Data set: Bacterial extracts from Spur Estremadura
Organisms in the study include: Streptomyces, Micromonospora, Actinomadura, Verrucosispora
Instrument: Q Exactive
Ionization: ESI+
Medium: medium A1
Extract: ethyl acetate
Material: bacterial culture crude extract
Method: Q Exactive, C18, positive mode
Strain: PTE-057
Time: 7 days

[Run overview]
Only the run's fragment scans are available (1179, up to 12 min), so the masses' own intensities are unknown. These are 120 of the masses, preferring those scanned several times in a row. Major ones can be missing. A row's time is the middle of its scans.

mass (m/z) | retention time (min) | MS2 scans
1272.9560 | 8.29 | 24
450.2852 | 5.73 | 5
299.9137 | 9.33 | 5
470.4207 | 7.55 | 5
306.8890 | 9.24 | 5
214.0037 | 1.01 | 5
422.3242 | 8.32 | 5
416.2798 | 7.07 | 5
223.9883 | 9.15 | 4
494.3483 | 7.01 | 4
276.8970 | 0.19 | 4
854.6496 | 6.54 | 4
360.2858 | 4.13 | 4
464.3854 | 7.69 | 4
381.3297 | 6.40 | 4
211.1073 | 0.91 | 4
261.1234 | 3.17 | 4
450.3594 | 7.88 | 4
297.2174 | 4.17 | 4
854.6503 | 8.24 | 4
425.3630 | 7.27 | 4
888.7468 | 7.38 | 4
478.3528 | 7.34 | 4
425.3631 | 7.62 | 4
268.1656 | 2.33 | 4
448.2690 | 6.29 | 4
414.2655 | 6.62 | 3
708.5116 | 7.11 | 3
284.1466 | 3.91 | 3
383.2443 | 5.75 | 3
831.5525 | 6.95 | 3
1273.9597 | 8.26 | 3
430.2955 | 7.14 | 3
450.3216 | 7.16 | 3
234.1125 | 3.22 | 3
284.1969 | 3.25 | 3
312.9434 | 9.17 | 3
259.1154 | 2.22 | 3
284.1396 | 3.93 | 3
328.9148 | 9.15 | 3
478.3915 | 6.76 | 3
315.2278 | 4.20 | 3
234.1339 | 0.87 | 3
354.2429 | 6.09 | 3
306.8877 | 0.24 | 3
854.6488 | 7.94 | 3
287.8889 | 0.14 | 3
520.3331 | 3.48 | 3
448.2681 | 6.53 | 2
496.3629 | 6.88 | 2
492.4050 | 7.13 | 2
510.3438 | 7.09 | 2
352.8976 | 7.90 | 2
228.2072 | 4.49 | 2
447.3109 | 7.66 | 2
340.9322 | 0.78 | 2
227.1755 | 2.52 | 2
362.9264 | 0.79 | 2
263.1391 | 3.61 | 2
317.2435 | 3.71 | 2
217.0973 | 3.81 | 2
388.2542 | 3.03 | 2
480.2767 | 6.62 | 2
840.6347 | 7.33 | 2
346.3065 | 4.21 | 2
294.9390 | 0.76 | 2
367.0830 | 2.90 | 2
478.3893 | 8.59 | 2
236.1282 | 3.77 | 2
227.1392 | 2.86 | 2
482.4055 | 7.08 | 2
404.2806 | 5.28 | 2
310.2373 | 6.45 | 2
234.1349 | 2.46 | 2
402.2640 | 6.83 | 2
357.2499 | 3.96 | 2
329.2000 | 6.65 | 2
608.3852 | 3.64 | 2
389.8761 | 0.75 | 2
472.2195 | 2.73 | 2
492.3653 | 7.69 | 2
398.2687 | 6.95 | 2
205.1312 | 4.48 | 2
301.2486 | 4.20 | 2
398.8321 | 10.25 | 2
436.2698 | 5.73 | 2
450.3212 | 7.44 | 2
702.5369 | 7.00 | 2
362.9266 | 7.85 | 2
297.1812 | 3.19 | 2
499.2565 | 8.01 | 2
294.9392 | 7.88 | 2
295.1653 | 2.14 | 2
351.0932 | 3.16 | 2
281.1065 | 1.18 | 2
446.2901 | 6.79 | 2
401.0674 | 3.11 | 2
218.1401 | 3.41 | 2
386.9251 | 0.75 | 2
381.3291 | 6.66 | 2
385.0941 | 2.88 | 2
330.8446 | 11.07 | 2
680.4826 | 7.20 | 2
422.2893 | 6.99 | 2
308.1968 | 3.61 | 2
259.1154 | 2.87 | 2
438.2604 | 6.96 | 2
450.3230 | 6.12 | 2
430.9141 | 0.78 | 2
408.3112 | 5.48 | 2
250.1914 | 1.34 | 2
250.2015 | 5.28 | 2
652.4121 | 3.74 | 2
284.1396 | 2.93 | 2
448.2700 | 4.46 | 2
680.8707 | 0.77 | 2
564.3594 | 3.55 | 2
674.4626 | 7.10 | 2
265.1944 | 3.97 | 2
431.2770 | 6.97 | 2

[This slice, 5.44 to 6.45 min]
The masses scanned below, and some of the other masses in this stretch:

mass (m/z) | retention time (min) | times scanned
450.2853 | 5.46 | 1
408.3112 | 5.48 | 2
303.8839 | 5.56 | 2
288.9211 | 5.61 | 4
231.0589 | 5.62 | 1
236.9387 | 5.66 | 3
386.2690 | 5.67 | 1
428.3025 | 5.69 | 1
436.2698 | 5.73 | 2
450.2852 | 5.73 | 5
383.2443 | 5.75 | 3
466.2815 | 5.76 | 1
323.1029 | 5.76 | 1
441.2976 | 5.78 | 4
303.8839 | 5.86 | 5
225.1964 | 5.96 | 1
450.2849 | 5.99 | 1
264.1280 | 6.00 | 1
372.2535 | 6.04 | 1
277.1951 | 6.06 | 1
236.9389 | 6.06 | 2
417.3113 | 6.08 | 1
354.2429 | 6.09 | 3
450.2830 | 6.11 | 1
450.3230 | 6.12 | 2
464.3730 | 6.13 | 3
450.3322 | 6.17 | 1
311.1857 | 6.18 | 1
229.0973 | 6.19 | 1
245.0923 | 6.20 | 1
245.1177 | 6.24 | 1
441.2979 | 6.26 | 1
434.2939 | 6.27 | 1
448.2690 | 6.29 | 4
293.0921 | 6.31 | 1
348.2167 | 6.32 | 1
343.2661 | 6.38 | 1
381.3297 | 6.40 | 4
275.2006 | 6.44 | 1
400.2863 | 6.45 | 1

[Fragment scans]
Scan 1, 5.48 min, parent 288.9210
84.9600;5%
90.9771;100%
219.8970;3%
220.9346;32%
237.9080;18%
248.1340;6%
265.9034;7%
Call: Likely inorganic or metal-containing ion.

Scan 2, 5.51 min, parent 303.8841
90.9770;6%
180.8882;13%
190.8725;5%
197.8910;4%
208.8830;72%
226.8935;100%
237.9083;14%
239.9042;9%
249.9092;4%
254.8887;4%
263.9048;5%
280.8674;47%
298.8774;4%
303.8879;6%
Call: Likely inorganic or metal-containing ion.

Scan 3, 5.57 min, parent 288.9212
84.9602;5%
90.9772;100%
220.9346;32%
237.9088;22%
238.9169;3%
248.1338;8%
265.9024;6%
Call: Likely inorganic or metal-containing ion.

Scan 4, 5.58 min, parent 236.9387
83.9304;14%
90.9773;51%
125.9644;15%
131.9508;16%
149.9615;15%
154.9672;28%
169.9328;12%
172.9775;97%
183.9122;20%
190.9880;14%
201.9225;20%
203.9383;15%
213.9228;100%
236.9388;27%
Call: Likely inorganic or metal-containing ion.

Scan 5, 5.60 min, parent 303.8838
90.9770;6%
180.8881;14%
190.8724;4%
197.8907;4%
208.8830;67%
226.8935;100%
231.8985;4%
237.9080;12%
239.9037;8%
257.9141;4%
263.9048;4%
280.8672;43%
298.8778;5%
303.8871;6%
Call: Likely inorganic or metal-containing ion.

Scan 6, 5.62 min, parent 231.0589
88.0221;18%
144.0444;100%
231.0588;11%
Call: Tentatively 3-(4,5-dihydro-1,3-thiazole-2-carbonyl)-1H-indole, O=C(C1=NCCS1)c1c[nH]c2ccccc12 (C12H10N2OS, [M+H]+).
Candidates for C12H10N2OS [M+H]+, with the chance of each: 3-(4,5-dihydro-1,3-thiazole-2-carbonyl)-1H-indole, O=C(C1=NCCS1)c1c[nH]c2ccccc12: 0.56; not listed: 0.44
Peak assignments: 88.0221 C3H6NS+; 144.0444 C9H6NO+ (C3H5NS lost); 231.0588 C12H11N2OS+ precursor

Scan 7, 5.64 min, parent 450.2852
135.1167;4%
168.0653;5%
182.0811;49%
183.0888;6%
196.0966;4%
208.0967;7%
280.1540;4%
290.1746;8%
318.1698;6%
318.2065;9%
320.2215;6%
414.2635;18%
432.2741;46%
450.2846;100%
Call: Composition C25H40NO6+; not identified further.
Peak assignments: 135.1167 C10H15+; 168.0653 C8H10NO3+; 182.0811 C9H12NO3+; 183.0888 C9H13NO3+•; 196.0966 C10H14NO3+; 208.0967 C11H14NO3+; 280.1540 C15H22NO4+; 290.1746 C17H24NO3+; 318.1698 C18H24NO4+; 318.2065 C19H28NO3+; 320.2215 C19H30NO3+; 414.2635 C25H36NO4+ (2 H2O lost); 432.2741 C25H38NO5+ (H2O lost); 450.2846 C25H40NO6+ precursor

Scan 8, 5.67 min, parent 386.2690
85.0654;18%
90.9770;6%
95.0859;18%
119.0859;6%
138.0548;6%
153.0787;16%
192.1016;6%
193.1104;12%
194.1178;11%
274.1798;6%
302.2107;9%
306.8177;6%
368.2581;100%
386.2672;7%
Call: Tentatively CC=C(C)C(O)C(C)C=C(C)C=CCC(C)=CCc1[nH]c(OC)cc(=O)c1C or a related isomer (C24H35NO3, [M+H]+). Class: Prenol lipids.
Candidates for C24H35NO3 [M+H]+, with the chance of each: CC=C(C)C(O)C(C)C=C(C)C=CCC(C)=CCc1[nH]c(OC)cc(=O)c1C: 0.33; CC=C(C)C(O)C(C)C=C(C)C=CCC(C)=CCc1ccc(OC)c(OC)n1: 0.05; CC=CC(OC)C(C)C=C(C)C=CCC(C)=CCc1[nH]c(OC)cc(=O)c1C: 0.04; not listed: 0.58
Peak assignments: 85.0654 C5H9O+; 95.0859 C7H11+; 119.0859 C9H11+; 138.0548 C7H8NO2+; 153.0787 C8H11NO2+•; 192.1016 C11H14NO2+; 193.1104 C11H15NO2+•; 194.1178 C11H16NO2+; 274.1798 C17H24NO2+; 302.2107 C19H28NO2+ (C5H8O lost); 368.2581 C24H34NO2+ (H2O lost); 386.2672 C24H36NO3+ precursor

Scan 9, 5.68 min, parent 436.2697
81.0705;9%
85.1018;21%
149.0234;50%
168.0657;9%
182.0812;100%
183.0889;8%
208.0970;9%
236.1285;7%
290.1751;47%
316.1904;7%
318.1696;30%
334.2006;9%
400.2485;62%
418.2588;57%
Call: Ion C24H38NO6+, likely [M+H]+ of C24H37NO6; structure open.
Peak assignments: 81.0705 C6H9+; 85.1018 C6H13+; 149.0234 C8H5O3+; 168.0657 C8H10NO3+; 182.0812 C9H12NO3+; 208.0970 C11H14NO3+; 236.1285 C13H18NO3+; 290.1751 C17H24NO3+; 316.1904 C19H26NO3+; 318.1696 C18H24NO4+; 334.2006 C19H28NO4+; 400.2485 C24H34NO4+ (2 H2O lost); 418.2588 C24H36NO5+ (H2O lost)

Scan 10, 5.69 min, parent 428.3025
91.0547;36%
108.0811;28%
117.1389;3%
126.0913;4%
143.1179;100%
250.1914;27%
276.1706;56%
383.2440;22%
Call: Losses from the precursor: C2H7N to 383.2440. By mass alone: 108.0811 C7H10N+, 91.0547 C7H7+.

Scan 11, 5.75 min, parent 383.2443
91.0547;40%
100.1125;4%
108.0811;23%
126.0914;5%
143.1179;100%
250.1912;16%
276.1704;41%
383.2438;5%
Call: [M+H]+ of C22H30N4O2, probably 1-benzyl-3-[6-(benzylcarbamoylamino)hexyl]urea, O=C(NCCCCCCNC(=O)NCc1ccccc1)NCc1ccccc1. Class: Benzene and substituted derivatives.
Candidates for C22H30N4O2 [M+H]+, with the chance of each: 1-benzyl-3-[6-(benzylcarbamoylamino)hexyl]urea, O=C(NCCCCCCNC(=O)NCc1ccccc1)NCc1ccccc1: 0.74; not listed: 0.26
Peak assignments: 91.0547 C7H7+ benzyl/tropylium; 108.0811 C7H10N+ (piece *NCc1ccccc1); 126.0914 C7H12NO+; 143.1179 C7H15N2O+; 250.1912 C14H24N3O+ (piece *NCCCCCCNC(=O)NCc1ccccc1); 276.1704 C15H22N3O2+ (piece *C(=O)NCCCCCCNC(=O)NCc1ccccc1); 383.2438 C22H31N4O2+ precursor

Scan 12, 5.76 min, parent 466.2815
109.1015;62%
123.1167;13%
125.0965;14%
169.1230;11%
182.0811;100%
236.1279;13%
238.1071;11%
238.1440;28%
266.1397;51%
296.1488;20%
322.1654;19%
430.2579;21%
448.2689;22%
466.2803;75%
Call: Ion C25H40NO7+, likely [M+H]+ of C25H39NO7; structure open.
Peak assignments: 109.1015 C8H13+; 123.1167 C9H15+; 125.0965 C8H13O+; 169.1230 C10H17O2+; 182.0811 C9H12NO3+; 236.1279 C13H18NO3+; 238.1071 C12H16NO4+; 238.1440 C13H20NO3+; 266.1397 C14H20NO4+; 296.1488 C15H22NO5+; 322.1654 C17H24NO5+; 430.2579 C25H36NO5+ (2 H2O lost); 448.2689 C25H38NO6+ (H2O lost); 466.2803 C25H40NO7+ precursor

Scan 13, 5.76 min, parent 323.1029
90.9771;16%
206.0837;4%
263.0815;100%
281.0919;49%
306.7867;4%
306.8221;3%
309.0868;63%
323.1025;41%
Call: Tentatively COC(=O)c1cc2c([nH]c3ccccc32)c(-c2ccc(CO)o2)n1 (C18H14N2O4, [M+H]+).
Candidates for C18H14N2O4 [M+H]+, with the chance of each: COC(=O)c1cc2c([nH]c3ccccc32)c(-c2ccc(CO)o2)n1: 0.63; not listed: 0.37
Peak assignments: 263.0815 C16H11N2O2+ (C2H4O2 lost); 281.0919 C16H13N2O3+ (C2H2O lost); 309.0868 C17H13N2O4+ (CH2 lost); 323.1025 C18H15N2O4+ precursor

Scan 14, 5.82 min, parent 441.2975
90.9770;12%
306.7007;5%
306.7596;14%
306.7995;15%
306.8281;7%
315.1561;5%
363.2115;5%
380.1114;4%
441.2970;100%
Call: Ion formula probably C26H42NaO4+. This scan alone may not settle the call.

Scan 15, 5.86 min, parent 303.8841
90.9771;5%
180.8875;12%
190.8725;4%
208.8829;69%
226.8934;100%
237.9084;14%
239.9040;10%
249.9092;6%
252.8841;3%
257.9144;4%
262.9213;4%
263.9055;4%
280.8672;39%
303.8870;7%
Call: Likely inorganic or metal-containing ion.

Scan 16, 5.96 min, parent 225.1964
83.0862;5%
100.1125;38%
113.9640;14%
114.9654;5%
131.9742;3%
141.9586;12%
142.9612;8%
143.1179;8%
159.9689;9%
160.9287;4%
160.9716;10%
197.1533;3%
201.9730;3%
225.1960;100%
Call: Tentatively Dicyclohexylurea, O=C(NC1CCCCC1)NC1CCCCC1 (C13H24N2O, [M+H]+).

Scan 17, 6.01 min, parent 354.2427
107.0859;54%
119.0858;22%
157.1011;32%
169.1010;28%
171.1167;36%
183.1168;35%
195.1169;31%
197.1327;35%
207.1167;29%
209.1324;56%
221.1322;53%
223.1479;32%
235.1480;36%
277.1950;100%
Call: Composition C23H32NO2+; not identified further.
Peak assignments: 107.0859 C8H11+; 119.0858 C9H11+; 157.1011 C12H13+; 169.1010 C13H13+; 171.1167 C13H15+; 183.1168 C14H15+; 195.1169 C15H15+; 197.1327 C15H17+; 207.1167 C16H15+; 209.1324 C16H17+; 221.1322 C17H17+; 223.1479 C17H19+; 235.1480 C18H19+; 277.1950 C21H25+ (C2H7NO2 lost)

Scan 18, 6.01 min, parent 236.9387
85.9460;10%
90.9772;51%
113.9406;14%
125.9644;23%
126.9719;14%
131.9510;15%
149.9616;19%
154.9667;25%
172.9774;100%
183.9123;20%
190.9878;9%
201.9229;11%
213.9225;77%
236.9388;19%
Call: Likely inorganic or metal-containing ion.

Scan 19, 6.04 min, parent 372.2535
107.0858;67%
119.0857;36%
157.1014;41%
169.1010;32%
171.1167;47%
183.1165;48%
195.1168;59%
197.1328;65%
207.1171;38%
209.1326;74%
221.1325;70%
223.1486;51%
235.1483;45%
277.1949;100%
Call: Tentatively CC(=O)NCC(O)CCCC=C(C)C=C(C)c1ccc(C)cc1C=CCO or a related isomer (C23H33NO3, [M+H]+).
Candidates for C23H33NO3 [M+H]+, with the chance of each: CC(=O)NCC(O)CCCC=C(C)C=C(C)c1ccc(C)cc1C=CCO: 0.14; not listed: 0.86
Peak assignments: 107.0858 C8H11+; 119.0857 C9H11+; 157.1014 C12H13+; 169.1010 C13H13+; 171.1167 C13H15+; 183.1165 C14H15+; 195.1168 C15H15+; 197.1328 C15H17+; 209.1326 C16H17+; 223.1486 C17H19+; 277.1949 C21H25+

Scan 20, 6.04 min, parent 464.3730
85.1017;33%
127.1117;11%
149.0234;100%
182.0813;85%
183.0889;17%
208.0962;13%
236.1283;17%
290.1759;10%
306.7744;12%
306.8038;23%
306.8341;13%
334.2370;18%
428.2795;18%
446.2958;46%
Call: Composition C28H50NO4+; not identified further.
Peak assignments: 85.1017 C6H13+; 127.1117 C8H15O+; 149.0234 C8H5O3+; 182.0813 C9H12NO3+; 183.0889 C9H13NO3+•; 208.0962 C11H14NO3+; 236.1283 C13H18NO3+; 334.2370 C20H32NO3+

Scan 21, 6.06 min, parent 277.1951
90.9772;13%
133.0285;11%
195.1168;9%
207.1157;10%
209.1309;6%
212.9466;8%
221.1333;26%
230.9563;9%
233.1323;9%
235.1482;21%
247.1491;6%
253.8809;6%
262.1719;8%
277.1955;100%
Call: Composition C21H25+; not identified further. This scan alone may not settle the call.
Peak assignments: 195.1168 C15H15+ (C6H10 lost); 221.1333 C17H17+ (C4H8 lost); 233.1323 C18H17+ (C3H8 lost); 235.1482 C18H19+ (C3H6 lost); 247.1491 C19H19+ (C2H6 lost); 262.1719 C20H22+•; 277.1955 C21H25+ precursor

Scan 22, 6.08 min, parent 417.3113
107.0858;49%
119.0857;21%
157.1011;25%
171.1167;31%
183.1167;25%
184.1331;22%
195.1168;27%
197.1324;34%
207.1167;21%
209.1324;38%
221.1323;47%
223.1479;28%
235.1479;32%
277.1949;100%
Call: Tentative formulas, best first: C25H41N2O3+, score 0.67. If right, neutral C25H40N2O3, [M+H]+. Under C25H41N2O3+: assigned product ions: 223.1479 C17H19+, 221.1323 C17H17+, 209.1324 C16H17+, 207.1167 C16H15+, 197.1324 C15H17+, 195.1168 C15H15+, 184.1331 C10H18NO2+, 183.1167 C14H15+, 171.1167 C13H15+, 157.1011 C12H13+, 119.0857 C9H11+, 107.0858 C8H11+.

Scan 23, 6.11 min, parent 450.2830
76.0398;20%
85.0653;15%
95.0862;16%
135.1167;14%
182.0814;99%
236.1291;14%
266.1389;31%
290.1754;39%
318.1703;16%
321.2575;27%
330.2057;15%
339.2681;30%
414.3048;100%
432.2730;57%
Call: Losses from the precursor: H2O to 432.2730. By mass alone: 135.1167 C10H15+, 95.0862 C7H11+, 85.0653 C5H9O+, 76.0398 C2H6NO2+.

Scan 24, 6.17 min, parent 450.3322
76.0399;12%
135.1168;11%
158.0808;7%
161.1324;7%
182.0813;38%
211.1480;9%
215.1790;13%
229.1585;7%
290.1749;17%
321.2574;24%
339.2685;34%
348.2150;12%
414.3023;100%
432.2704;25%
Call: By mass alone: 161.1324 C12H17+, 135.1168 C10H15+, 76.0399 C2H6NO2+.

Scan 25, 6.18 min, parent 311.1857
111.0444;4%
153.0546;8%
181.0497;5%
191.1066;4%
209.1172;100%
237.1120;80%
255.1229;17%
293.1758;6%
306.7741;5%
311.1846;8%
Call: Ion C17H27O5+, likely [M+H]+ of C17H26O5; structure open.
Peak assignments: 153.0546 C8H9O3+; 181.0497 C9H9O4+; 191.1066 C12H15O2+; 209.1172 C12H17O3+; 237.1120 C13H17O4+ (C4H10O lost); 255.1229 C13H19O5+ (C4H8 lost); 293.1758 C17H25O4+ (H2O lost); 311.1846 C17H27O5+ precursor

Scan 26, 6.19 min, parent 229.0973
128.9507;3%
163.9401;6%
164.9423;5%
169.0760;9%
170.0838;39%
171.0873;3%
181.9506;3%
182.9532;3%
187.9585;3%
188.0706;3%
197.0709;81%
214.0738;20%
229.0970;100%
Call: Ion C13H13N2O2+, likely [M+H]+ of C13H12N2O2; structure open.
Peak assignments: 169.0760 C11H9N2+ (C2H4O2 lost); 170.0838 C11H10N2+•; 197.0709 C12H9N2O+ (CH4O lost); 214.0738 C12H10N2O2+•; 229.0970 C13H13N2O2+ precursor

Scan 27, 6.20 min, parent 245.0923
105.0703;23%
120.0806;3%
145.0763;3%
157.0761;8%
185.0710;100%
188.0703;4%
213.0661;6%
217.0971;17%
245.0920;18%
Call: Ion C13H13N2O3+, likely [M+H]+ of C13H12N2O3; structure open.
Peak assignments: 105.0703 C8H9+; 157.0761 C10H9N2+ (C3H4O3 lost); 185.0710 C11H9N2O+ (C2H4O2 lost); 188.0703 C11H10NO2+ (C2H3NO lost); 213.0661 C12H9N2O2+ (CH4O lost); 217.0971 C12H13N2O2+ (CO lost); 245.0920 C13H13N2O3+ precursor

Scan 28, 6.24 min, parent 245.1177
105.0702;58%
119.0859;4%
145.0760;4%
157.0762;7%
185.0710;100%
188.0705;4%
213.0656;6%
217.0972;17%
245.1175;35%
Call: By mass alone: 105.0702 C8H9+.

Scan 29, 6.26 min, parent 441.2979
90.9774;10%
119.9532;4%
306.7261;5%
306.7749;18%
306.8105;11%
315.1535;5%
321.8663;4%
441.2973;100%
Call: Ion formula probably C26H42NaO4+. This scan alone may not settle the call.

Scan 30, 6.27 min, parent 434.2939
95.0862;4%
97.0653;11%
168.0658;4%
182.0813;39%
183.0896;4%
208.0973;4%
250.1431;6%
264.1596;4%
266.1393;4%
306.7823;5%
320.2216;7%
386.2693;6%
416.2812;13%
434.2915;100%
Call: By mass alone: 168.0658 C8H10NO3+, 97.0653 C6H9O+, 95.0862 C7H11+.

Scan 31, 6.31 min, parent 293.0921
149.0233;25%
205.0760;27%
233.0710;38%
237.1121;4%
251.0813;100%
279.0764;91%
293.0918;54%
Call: Ion C17H13N2O3+, likely [M+H]+ of C17H12N2O3; structure open.
Candidates for C17H12N2O3 [M+H]+, with the chance of each: methyl 1-(furan-3-yl)-9H-pyrido[3,4-b]indole-3-carboxylate, COC(=O)c1cc2c([nH]c3ccccc32)c(-c2ccoc2)n1: 0.38; methyl 1-(furan-2-yl)-9H-pyrido[3,4-b]indole-3-carboxylate, COC(=O)c1cc2c([nH]c3ccccc32)c(-c2ccco2)n1: 0.21; not listed: 0.41
Peak assignments: 149.0233 C8H5O3+; 205.0760 C14H9N2+ (C3H4O3 lost); 233.0710 C15H9N2O+ (C2H4O2 lost); 251.0813 C15H11N2O2+ (C2H2O lost); 279.0764 C16H11N2O3+ (CH2 lost); 293.0918 C17H13N2O3+ precursor

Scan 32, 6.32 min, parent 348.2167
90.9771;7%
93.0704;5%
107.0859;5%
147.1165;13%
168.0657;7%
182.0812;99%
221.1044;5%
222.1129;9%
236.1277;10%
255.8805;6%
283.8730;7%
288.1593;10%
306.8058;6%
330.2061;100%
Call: Ion C20H30NO4+, likely [M+H]+ of C20H29NO4; structure open.
Peak assignments: 93.0704 C7H9+; 107.0859 C8H11+; 147.1165 C11H15+; 168.0657 C8H10NO3+; 182.0812 C9H12NO3+; 222.1129 C12H16NO3+; 236.1277 C13H18NO3+; 288.1593 C17H22NO3+ (C3H8O lost); 330.2061 C20H28NO3+ (H2O lost)

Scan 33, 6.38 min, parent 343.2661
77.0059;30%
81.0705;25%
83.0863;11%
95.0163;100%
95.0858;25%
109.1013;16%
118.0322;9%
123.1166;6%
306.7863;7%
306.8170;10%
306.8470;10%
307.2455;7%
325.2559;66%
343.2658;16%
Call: Ion C20H39O2S+, likely [M+H]+ of C20H38O2S; structure open.
Candidates for C20H38O2S [M+H]+, with the chance of each: CCCCCC=CCC=CCCCCCCCCS(=O)CCO (in silico): 0.18; not listed: 0.82
Peak assignments: 77.0059 C2H5OS+; 81.0705 C6H9+; 83.0863 C6H11+; 95.0163 C2H7O2S+; 95.0858 C7H11+; 109.1013 C8H13+; 123.1166 C9H15+; 307.2455 C20H35S+ (2 H2O lost); 325.2559 C20H37OS+ (H2O lost); 343.2658 C20H39O2S+ precursor

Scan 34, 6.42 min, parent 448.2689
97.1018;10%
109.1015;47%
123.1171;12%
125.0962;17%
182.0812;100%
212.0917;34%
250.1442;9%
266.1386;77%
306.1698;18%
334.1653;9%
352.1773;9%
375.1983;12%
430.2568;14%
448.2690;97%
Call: Ion formula probably C25H38NO6+. Possibly formed in the source.
Peak assignments: 97.1018 C7H13+; 109.1015 C8H13+; 123.1171 C9H15+; 125.0962 C8H13O+; 182.0812 C9H12NO3+; 212.0917 C10H14NO4+; 250.1442 C14H20NO3+; 266.1386 C14H20NO4+; 306.1698 C17H24NO4+; 334.1653 C18H24NO5+; 352.1773 C18H26NO6+ (C7H12 lost); 448.2690 C25H38NO6+ precursor

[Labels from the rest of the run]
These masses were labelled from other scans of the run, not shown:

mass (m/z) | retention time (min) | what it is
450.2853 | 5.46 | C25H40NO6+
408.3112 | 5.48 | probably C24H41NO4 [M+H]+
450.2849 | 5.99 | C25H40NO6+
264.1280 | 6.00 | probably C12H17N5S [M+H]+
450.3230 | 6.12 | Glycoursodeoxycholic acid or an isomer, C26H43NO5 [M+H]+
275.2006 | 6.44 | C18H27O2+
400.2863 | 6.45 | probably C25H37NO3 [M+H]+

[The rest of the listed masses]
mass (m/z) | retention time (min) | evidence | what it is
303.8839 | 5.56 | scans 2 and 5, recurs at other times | probably an inorganic or metal-containing ion (perhaps background, or a peak's tail)
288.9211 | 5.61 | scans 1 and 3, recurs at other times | probably an inorganic or metal-containing ion (perhaps background, or a peak's tail)
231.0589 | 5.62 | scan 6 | tentatively 3-(4,5-dihydro-1,3-thiazole-2-carbonyl)-1H-indole, C12H10N2OS [M+H]+
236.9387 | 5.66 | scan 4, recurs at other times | probably an inorganic or metal-containing ion (perhaps background, or a peak's tail)
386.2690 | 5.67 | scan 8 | tentatively CC=C(C)C(O)C(C)C=C(C)C=CCC(C)=CCc1[nH]c(OC)cc(=O)c1C or an isomer, C24H35NO3 [M+H]+
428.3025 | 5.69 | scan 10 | not assigned
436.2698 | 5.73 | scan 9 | probably C24H37NO6 [M+H]+
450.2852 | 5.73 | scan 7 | C25H40NO6+
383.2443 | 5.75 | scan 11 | likely 1-benzyl-3-[6-(benzylcarbamoylamino)hexyl]urea, C22H30N4O2 [M+H]+, usually a lab contaminant
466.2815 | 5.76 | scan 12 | probably C25H39NO7 [M+H]+
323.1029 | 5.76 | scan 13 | tentatively COC(=O)c1cc2c([nH]c3ccccc32)c(-c2ccc(CO)o2)n1, C18H14N2O4 [M+H]+
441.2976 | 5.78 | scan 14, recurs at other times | tentatively C26H42NaO4+ (perhaps background, or a peak's tail)
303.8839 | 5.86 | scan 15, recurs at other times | probably an inorganic or metal-containing ion (perhaps background, or a peak's tail)
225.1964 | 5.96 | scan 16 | tentatively Dicyclohexylurea, C13H24N2O [M+H]+, usually a lab contaminant
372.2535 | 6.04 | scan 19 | tentatively CC(=O)NCC(O)CCCC=C(C)C=C(C)c1ccc(C)cc1C=CCO or an isomer, C23H33NO3 [M+H]+
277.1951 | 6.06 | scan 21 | probably C21H25+
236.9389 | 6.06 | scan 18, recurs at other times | probably an inorganic or metal-containing ion (perhaps background, or a peak's tail)
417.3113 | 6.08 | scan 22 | not assigned
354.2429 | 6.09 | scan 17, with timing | probably [M+H-H2O]+ of the molecule that gives 372.2535 (tentatively CC(=O)NCC(O)CCCC=C(C)C=C(C)c1ccc(C)cc1C=CCO or an isomer)
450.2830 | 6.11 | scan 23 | not assigned
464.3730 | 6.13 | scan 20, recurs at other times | C28H50NO4+ (perhaps background, or a peak's tail)
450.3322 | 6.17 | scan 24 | not assigned
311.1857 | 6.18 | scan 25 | probably C17H26O5 [M+H]+
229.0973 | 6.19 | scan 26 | probably C13H12N2O2 [M+H]+
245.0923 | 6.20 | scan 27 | probably C13H12N2O3 [M+H]+
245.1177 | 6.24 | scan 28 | not assigned
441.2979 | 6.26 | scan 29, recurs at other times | tentatively C26H42NaO4+ (perhaps background, or a peak's tail)
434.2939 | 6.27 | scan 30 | not assigned
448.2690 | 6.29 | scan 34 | tentatively C25H38NO6+
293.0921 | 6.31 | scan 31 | probably C17H12N2O3 [M+H]+
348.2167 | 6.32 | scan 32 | probably C20H29NO4 [M+H]+
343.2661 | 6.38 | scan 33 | probably C20H38O2S [M+H]+
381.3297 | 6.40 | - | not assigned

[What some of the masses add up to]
- At 6.04 min, 2 masses probably come from one molecule, tentatively CC(=O)NCC(O)CCCC=C(C)C=C(C)c1ccc(C)cc1C=CCO or an isomer (C23H33NO3): 372.2535 [M+H]+ and 354.2429 [M+H-H2O]+.